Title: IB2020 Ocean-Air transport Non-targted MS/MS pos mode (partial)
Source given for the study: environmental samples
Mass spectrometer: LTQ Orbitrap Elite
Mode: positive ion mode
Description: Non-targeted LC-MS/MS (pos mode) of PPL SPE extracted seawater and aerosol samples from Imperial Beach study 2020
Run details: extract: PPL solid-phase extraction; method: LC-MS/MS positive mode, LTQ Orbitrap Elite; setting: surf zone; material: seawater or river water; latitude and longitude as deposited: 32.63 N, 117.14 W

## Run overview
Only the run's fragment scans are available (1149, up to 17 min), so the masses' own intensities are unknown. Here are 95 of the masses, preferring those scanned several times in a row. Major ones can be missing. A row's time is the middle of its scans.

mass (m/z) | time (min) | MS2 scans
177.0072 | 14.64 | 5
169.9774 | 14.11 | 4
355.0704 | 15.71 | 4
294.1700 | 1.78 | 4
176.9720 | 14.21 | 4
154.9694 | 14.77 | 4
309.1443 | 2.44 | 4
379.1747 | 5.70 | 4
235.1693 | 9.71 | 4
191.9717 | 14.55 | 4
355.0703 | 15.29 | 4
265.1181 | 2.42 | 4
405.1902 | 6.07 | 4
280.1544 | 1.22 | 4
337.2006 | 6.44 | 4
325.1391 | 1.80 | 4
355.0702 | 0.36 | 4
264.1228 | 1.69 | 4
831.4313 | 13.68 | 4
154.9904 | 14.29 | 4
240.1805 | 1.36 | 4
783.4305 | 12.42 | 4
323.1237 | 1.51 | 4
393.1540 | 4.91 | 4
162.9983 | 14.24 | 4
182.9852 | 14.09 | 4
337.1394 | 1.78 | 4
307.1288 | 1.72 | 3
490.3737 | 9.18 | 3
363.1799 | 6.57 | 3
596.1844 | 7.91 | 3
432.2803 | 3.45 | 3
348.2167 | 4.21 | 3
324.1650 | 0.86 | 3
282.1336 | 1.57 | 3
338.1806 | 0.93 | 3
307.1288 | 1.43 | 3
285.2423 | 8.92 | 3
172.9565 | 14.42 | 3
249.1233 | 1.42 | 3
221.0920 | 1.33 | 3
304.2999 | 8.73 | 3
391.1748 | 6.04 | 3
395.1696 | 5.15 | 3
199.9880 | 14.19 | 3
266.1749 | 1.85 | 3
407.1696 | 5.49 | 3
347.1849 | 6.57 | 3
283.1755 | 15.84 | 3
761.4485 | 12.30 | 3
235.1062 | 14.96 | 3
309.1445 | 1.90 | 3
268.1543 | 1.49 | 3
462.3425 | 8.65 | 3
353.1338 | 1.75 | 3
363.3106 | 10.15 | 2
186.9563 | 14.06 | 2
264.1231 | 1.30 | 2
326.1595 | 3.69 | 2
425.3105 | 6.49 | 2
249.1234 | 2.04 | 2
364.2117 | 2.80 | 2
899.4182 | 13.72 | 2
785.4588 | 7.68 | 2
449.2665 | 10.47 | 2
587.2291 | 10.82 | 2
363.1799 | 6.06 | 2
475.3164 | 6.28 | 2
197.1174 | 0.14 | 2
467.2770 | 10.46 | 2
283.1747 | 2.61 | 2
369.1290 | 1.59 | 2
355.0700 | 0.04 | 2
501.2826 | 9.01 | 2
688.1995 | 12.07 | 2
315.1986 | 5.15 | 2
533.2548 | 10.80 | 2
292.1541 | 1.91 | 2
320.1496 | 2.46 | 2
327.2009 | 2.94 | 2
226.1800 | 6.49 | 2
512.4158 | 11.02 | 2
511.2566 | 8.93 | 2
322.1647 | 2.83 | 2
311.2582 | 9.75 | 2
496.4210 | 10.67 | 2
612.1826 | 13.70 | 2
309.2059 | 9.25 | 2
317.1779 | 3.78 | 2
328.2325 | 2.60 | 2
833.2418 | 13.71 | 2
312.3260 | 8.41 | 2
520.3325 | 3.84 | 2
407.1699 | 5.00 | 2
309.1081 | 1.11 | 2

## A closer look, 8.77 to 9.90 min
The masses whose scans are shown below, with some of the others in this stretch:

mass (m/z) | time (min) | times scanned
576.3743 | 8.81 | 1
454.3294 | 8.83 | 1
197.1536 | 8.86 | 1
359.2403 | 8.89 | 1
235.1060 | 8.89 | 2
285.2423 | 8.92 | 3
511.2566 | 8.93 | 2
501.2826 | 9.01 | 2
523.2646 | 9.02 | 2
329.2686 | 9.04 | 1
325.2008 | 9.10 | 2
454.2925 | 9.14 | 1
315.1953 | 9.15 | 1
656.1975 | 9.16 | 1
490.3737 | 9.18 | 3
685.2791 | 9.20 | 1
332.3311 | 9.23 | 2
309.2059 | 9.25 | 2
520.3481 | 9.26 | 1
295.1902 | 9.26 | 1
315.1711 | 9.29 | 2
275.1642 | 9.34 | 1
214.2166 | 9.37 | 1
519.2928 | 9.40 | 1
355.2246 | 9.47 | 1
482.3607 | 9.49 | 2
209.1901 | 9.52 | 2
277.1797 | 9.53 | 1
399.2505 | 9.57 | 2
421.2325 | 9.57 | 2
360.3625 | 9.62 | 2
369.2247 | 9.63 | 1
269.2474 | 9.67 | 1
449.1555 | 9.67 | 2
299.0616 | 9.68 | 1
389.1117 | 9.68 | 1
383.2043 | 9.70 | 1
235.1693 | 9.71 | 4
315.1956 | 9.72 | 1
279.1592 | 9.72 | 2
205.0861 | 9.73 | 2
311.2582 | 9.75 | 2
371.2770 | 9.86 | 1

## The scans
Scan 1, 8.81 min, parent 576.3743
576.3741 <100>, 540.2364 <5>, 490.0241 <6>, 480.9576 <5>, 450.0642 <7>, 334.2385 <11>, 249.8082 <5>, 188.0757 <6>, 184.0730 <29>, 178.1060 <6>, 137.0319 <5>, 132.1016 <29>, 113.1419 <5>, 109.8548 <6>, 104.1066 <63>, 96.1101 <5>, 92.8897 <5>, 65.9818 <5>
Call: Small ions: 132.1016 C6H14NO2+, 104.1066 C5H14NO+. Often a marker: 104.1066 (choline); isomers are possible. No confident formula. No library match.

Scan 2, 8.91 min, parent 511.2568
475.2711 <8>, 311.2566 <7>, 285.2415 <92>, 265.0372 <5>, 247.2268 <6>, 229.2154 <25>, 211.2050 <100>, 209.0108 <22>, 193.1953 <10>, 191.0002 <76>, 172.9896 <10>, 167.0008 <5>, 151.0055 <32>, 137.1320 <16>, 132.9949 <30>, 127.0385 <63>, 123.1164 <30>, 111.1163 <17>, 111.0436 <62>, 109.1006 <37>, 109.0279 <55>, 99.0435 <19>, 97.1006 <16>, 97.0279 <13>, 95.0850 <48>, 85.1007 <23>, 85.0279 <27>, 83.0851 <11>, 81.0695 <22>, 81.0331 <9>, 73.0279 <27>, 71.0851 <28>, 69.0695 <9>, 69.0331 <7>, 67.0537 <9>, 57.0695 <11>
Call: Tentatively the lipid SQMG 14:0 (C23H44O11S, [M+H-H2O]+).
Fragment ions:
- m/z 311.2566 C19H35O3+
- m/z 285.2415 C17H33O3+
- m/z 265.0372 C9H13O7S+
- m/z 229.2154 C14H29O2+
- m/z 211.2050 C14H27O+
- m/z 209.0108 C6H9O6S+
- m/z 193.1953 C14H25+
- m/z 191.0002 C6H7O5S+
- m/z 172.9896 C6H5O4S+
- m/z 167.0008 C4H7O5S+
- m/z 151.0055 C4H7O4S+
- m/z 137.1320 C10H17+
- m/z 132.9949 C4H5O3S+
- m/z 127.0385 C6H7O3+
- m/z 123.1164 C9H15+
- m/z 111.1163 C8H15+
- m/z 111.0436 C6H7O2+
- m/z 109.1006 C8H13+
- m/z 109.0279 C6H5O2+
- m/z 99.0435 C5H7O2+
- m/z 97.1006 C7H13+
- m/z 97.0279 C5H5O2+
- m/z 95.0850 C7H11+
- m/z 85.1007 C6H13+
- m/z 85.0279 C4H5O2+
- m/z 83.0851 C6H11+
- m/z 81.0695 C6H9+
- m/z 81.0331 C5H5O+
- m/z 73.0279 C3H5O2+
- m/z 71.0851 C5H11+
- m/z 69.0695 C5H9+
- m/z 69.0331 C4H5O+
- m/z 67.0537 C5H7+
- m/z 57.0695 C4H9+

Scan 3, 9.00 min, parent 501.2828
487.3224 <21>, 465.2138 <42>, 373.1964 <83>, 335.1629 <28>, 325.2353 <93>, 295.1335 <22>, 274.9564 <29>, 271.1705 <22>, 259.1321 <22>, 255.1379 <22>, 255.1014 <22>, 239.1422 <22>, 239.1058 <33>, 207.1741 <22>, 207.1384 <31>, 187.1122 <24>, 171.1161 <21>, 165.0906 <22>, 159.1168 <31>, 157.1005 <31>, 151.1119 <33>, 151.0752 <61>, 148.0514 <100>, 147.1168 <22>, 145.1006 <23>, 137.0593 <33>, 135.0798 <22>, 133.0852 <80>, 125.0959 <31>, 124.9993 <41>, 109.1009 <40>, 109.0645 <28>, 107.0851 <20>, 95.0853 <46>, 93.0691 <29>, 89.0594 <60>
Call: Ion formula probably C27H42NaO7+. A better scan would help confirm this.
Fragment ions:
- m/z 373.1964 C20H30NaO5+
- m/z 325.2353 C19H33O4+
- m/z 259.1321 C16H19O3+
- m/z 255.1379 C17H19O2+
- m/z 255.1014 C16H15O3+
- m/z 239.1422 C17H19O+
- m/z 239.1058 C16H15O2+
- m/z 207.1741 C14H23O+
- m/z 171.1161 C13H15+
- m/z 165.0906 C10H13O2+
- m/z 159.1168 C12H15+
- m/z 157.1005 C12H13+
- m/z 151.1119 C10H15O+
- m/z 151.0752 C9H11O2+
- m/z 148.0514 C9H8O2+•
- m/z 147.1168 C11H15+
- m/z 145.1006 C11H13+
- m/z 137.0593 C8H9O2+
- m/z 135.0798 C9H11O+
- m/z 125.0959 C8H13O+
- m/z 109.1009 C8H13+
- m/z 109.0645 C7H9O+
- m/z 107.0851 C8H11+
- m/z 95.0853 C7H11+
- m/z 93.0691 C7H9+

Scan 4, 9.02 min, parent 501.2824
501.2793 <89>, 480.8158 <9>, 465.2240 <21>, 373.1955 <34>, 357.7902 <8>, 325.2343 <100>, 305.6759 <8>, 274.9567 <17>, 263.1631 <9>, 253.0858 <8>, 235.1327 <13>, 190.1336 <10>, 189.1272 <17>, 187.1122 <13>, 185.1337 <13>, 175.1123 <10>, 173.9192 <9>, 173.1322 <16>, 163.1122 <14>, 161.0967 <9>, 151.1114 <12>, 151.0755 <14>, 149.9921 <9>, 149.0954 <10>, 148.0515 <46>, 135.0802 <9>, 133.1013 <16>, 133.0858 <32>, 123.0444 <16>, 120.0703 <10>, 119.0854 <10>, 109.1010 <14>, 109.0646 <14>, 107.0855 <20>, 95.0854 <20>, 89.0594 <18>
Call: Ion formula probably C27H42NaO7+.
Fragment ions:
- m/z 501.2793 precursor
- m/z 325.2343 C17H34NaO4+
- m/z 263.1631 C16H23O3+
- m/z 253.0858 C16H13O3+
- m/z 235.1327 C14H19O3+
- m/z 189.1272 C13H17O+
- m/z 173.1322 C13H17+
- m/z 151.1114 C10H15O+
- m/z 151.0755 C9H11O2+
- m/z 149.0954 C10H13O+
- m/z 148.0515 C9H8O2+•
- m/z 135.0802 C9H11O+
- m/z 133.1013 C10H13+
- m/z 123.0444 C7H7O2+
- m/z 119.0854 C9H11+
- m/z 109.1010 C8H13+
- m/z 109.0646 C7H9O+
- m/z 107.0855 C8H11+
- m/z 95.0854 C7H11+

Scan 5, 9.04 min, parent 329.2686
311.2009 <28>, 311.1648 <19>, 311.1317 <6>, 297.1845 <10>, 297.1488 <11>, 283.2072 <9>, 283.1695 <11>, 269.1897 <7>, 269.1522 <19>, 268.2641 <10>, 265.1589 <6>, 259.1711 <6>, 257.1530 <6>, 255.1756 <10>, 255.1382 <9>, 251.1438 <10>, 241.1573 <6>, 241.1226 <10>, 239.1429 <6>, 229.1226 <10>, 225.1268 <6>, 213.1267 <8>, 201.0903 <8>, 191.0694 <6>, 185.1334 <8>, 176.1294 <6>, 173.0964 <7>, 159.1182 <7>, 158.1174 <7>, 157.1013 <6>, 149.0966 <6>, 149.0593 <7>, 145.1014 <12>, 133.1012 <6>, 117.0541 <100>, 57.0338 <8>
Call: Ion formula probably C19H37O4+.

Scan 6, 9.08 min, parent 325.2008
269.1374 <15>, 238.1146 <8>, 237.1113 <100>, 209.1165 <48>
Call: C18H29O5+; most likely C18H28O5 as [M+H]+. No structure assigned.
Fragment ions:
- m/z 269.1374 C14H21O5+ (C4H8 lost)
- m/z 237.1113 C13H17O4+ (C5H12O lost)
- m/z 209.1165 C12H17O3+

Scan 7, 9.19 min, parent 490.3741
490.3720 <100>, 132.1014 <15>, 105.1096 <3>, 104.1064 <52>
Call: [M+H]+ of C26H51NO7; probably LDGCC 16:0, CCCCCCCCCCCCCCCC(=O)OCC(O)COC(OCC[N+](C)(C)C)C(=O)[O-] or a near isomer.
Fragment ions:
- m/z 490.3720 precursor
- m/z 132.1014 C6H14NO2+
- m/z 104.1064 C5H14NO+

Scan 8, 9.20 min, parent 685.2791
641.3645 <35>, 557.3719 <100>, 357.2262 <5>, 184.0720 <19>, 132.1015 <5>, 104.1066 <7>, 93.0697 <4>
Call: Small ions: 132.1015 C6H14NO2+, 104.1066 C5H14NO+. No confident formula. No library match.

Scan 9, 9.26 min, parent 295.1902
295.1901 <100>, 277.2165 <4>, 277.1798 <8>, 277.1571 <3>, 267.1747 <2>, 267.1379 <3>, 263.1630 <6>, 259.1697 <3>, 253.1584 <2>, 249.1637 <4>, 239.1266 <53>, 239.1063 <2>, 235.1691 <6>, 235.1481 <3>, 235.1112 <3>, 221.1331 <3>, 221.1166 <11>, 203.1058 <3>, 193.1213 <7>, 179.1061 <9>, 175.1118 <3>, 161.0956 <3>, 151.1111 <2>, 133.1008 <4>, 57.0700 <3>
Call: C17H27O4+; most likely C17H26O4 as [M+H]+. No structure assigned.
Candidates for C17H26O4 [M+H]+, with the chance of each:
- CC(C)COC(=O)C1C2CC3C1OC(=O)C3(C)C2C(C)C: 0.05
- CC(C)COC(=O)C1C2CC3C(C(=O)OC31C)C2C(C)C: 0.04
- CC(C)CC12CCC3C(C)CCC4CC(=O)OC(O1)C43O2: 0.04
- something else: 0.87
Fragment ions:
- m/z 295.1901 precursor
- m/z 263.1630 C16H23O3+ (CH4O lost)
- m/z 239.1266 C13H19O4+ (C4H8 lost)
- m/z 235.1691 C15H23O2+ (C2H4O2 lost)
- m/z 221.1166 C13H17O3+ (C4H10O lost)
- m/z 193.1213 C12H17O2+
- m/z 179.1061 C11H15O2+
- m/z 175.1118 C12H15O+
- m/z 161.0956 C11H13O+
- m/z 151.1111 C10H15O+
- m/z 133.1008 C10H13+
- m/z 57.0700 C4H9+

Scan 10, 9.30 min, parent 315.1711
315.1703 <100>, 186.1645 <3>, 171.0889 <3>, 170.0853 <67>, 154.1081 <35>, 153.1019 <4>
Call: Small ions: 154.1081 C6H12N5+, 153.1019 C8H13N2O+. No confident formula. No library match.

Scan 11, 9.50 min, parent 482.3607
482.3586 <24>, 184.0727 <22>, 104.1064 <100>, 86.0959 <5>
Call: Likely the lipid LPC O-16:0 (C24H52NO6P, [M+H]+).
Fragment ions:
- m/z 482.3586 precursor
- m/z 184.0727 C5H15NO4P+
- m/z 104.1064 C5H14NO+
- m/z 86.0959 C5H12N+

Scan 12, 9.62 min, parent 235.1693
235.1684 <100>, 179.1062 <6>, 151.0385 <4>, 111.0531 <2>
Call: C15H23O2+; most likely C15H22O2 as [M+H]+. No structure assigned.
Fragment ions:
- m/z 235.1684 precursor
- m/z 179.1062 C11H15O2+ (C4H8 lost)

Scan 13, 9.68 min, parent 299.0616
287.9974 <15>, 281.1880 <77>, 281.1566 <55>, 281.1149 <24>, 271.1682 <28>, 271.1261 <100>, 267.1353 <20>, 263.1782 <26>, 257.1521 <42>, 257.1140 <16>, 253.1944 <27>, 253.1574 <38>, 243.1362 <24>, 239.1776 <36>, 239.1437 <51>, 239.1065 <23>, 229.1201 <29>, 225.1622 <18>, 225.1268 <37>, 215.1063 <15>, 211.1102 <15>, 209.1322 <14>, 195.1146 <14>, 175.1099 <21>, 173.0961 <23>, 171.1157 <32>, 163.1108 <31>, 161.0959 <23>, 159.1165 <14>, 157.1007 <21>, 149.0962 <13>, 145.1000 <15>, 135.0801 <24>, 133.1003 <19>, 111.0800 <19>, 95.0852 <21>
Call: Small ions: 135.0801 C9H11O+, 95.0852 C7H11+. No confident formula. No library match.

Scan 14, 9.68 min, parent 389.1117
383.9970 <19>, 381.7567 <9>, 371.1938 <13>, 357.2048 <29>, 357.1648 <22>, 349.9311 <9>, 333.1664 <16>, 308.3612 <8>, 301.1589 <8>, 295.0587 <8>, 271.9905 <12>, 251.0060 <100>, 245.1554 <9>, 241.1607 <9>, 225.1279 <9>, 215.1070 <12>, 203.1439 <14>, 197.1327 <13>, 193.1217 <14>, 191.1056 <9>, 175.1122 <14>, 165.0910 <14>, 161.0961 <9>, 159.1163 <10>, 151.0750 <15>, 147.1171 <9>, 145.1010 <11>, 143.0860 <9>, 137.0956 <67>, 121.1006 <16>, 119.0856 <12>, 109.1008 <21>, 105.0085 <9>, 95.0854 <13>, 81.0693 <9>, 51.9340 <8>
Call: Small ions: 159.1163 C12H15+, 151.0750 C9H11O2+, 145.1010 C11H13+, 137.0956 C9H13O+, 121.1006 C9H13+, 109.1008 C8H13+, 95.0854 C7H11+, 81.0693 C6H9+. No confident formula. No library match.

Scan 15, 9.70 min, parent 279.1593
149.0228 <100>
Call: Tentatively MEHP, CCCCC(CC)COC(=O)c1ccccc1C(=O)O (C16H22O4, [M+H]+).
Candidates for C16H22O4 [M+H]+, with the chance of each:
- MEHP, CCCCC(CC)COC(=O)c1ccccc1C(=O)O: 0.65
- Octyl hydrogen phthalate, CCCCCCCCOC(=O)c1ccccc1C(=O)O: 0.04
- something else: 0.31
Fragment ions:
- m/z 149.0228 C8H5O3+

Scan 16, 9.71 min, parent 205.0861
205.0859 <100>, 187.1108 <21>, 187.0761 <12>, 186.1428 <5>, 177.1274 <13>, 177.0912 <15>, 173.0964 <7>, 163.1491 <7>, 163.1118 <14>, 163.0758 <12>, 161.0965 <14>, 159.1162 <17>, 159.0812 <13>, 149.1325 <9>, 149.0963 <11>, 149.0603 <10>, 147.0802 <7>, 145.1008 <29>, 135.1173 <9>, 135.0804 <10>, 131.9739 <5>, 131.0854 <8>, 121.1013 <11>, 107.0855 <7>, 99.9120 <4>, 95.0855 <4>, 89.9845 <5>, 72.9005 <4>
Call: Composition C12H13O3+; not identified further. A better scan would help confirm this.

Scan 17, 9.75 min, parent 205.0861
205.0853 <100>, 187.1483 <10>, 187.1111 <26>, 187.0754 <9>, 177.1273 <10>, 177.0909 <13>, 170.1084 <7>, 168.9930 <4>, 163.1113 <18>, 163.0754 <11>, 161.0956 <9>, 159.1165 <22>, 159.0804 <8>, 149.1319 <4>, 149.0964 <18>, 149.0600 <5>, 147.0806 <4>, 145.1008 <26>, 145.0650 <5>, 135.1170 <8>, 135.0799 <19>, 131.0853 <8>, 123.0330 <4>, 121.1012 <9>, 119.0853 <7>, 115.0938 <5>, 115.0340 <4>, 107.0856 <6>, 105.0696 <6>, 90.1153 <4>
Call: Composition C12H13O3+; not identified further. May be an in-source fragment.
Fragment ions:
- m/z 205.0853 precursor
- m/z 187.0754 C12H11O2+ (H2O lost)
- m/z 177.0909 C11H13O2+ (CO lost)
- m/z 163.0754 C10H11O2+ (C2H2O lost)
- m/z 161.0956 C11H13O+ (CO2 lost)
- m/z 159.0804 C11H11O+ (CH2O2 lost)
- m/z 149.0964 C10H13O+ (C2O2 lost)
- m/z 149.0600 C9H9O2+ (C3H4O lost)
- m/z 147.0806 C10H11O+ (C2H2O2 lost)
- m/z 145.0650 C10H9O+ (C2H4O2 lost)
- m/z 135.0799 C9H11O+ (C3H2O2 lost)
- m/z 131.0853 C10H11+ (C2H2O3 lost)
- m/z 121.1012 C9H13+ (C3O3 lost)
- m/z 119.0853 C9H11+ (C3H2O3 lost)
- m/z 107.0856 C8H11+ (C4H2O3 lost)
- m/z 105.0696 C8H9+

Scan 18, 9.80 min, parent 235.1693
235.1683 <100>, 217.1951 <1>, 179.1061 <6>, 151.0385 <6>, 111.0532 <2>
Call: C15H23O2+; most likely C15H22O2 as [M+H]+. No structure assigned.

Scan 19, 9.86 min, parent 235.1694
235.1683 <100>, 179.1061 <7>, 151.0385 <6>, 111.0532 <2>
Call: Ion formula probably C15H23O2+.

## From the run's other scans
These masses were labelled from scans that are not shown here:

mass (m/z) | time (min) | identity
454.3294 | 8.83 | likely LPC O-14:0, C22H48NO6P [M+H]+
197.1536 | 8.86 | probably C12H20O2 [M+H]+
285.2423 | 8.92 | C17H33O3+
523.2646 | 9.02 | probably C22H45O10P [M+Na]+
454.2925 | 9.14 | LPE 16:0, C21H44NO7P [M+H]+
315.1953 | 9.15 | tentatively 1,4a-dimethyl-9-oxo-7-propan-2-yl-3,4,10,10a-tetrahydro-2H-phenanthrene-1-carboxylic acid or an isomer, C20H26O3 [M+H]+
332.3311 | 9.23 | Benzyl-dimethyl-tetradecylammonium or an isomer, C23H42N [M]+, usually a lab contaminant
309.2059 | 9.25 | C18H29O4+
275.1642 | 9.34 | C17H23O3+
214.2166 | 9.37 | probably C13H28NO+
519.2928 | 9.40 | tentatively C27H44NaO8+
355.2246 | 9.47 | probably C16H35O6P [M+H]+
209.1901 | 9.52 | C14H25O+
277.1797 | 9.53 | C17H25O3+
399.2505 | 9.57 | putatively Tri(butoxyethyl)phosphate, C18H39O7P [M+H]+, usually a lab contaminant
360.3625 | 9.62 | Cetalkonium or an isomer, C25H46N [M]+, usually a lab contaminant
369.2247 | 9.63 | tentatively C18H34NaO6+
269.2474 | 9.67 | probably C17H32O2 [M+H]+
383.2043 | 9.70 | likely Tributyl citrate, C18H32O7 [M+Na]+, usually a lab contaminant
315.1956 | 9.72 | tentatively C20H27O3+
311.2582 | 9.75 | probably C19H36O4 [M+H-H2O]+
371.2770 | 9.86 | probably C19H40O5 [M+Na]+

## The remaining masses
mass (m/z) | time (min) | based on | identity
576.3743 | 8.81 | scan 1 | no label
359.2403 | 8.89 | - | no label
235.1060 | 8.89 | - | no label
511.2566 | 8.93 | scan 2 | tentatively SQMG 14:0, C23H44O11S [M+H-H2O]+
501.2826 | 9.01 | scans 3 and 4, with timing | tentatively C27H42NaO7+, though it may just be [M+H]+ of the molecule that gives 523.2646 (C22H45O10P)
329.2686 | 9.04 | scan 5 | tentatively C19H37O4+
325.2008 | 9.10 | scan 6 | probably C18H28O5 [M+H]+
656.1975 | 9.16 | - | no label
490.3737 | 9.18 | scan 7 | likely LDGCC 16:0 or an isomer, C26H51NO7 [M+H]+
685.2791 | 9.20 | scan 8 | no label
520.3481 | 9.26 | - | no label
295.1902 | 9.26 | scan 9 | probably C17H26O4 [M+H]+
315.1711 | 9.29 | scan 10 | no label
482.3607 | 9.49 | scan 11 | likely LPC O-16:0, C24H52NO6P [M+H]+
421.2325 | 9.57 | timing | probably [M+Na]+ of the molecule that gives 399.2505 (putatively Tri(butoxyethyl)phosphate), usually a lab contaminant
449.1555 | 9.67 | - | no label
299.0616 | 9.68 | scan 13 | no label
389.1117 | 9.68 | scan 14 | no label
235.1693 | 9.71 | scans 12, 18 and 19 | probably C15H22O2 [M+H]+
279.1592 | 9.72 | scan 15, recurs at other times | tentatively MEHP, C16H22O4 [M+H]+, usually a lab contaminant (perhaps background, or a peak's tail)
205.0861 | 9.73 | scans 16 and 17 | probably C12H13O3+

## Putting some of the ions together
- At 9.57 min, 2 masses probably come from one molecule, putatively Tri(butoxyethyl)phosphate (C18H39O7P), usually a lab contaminant: 399.2505 [M+H]+ and 421.2325 [M+Na]+.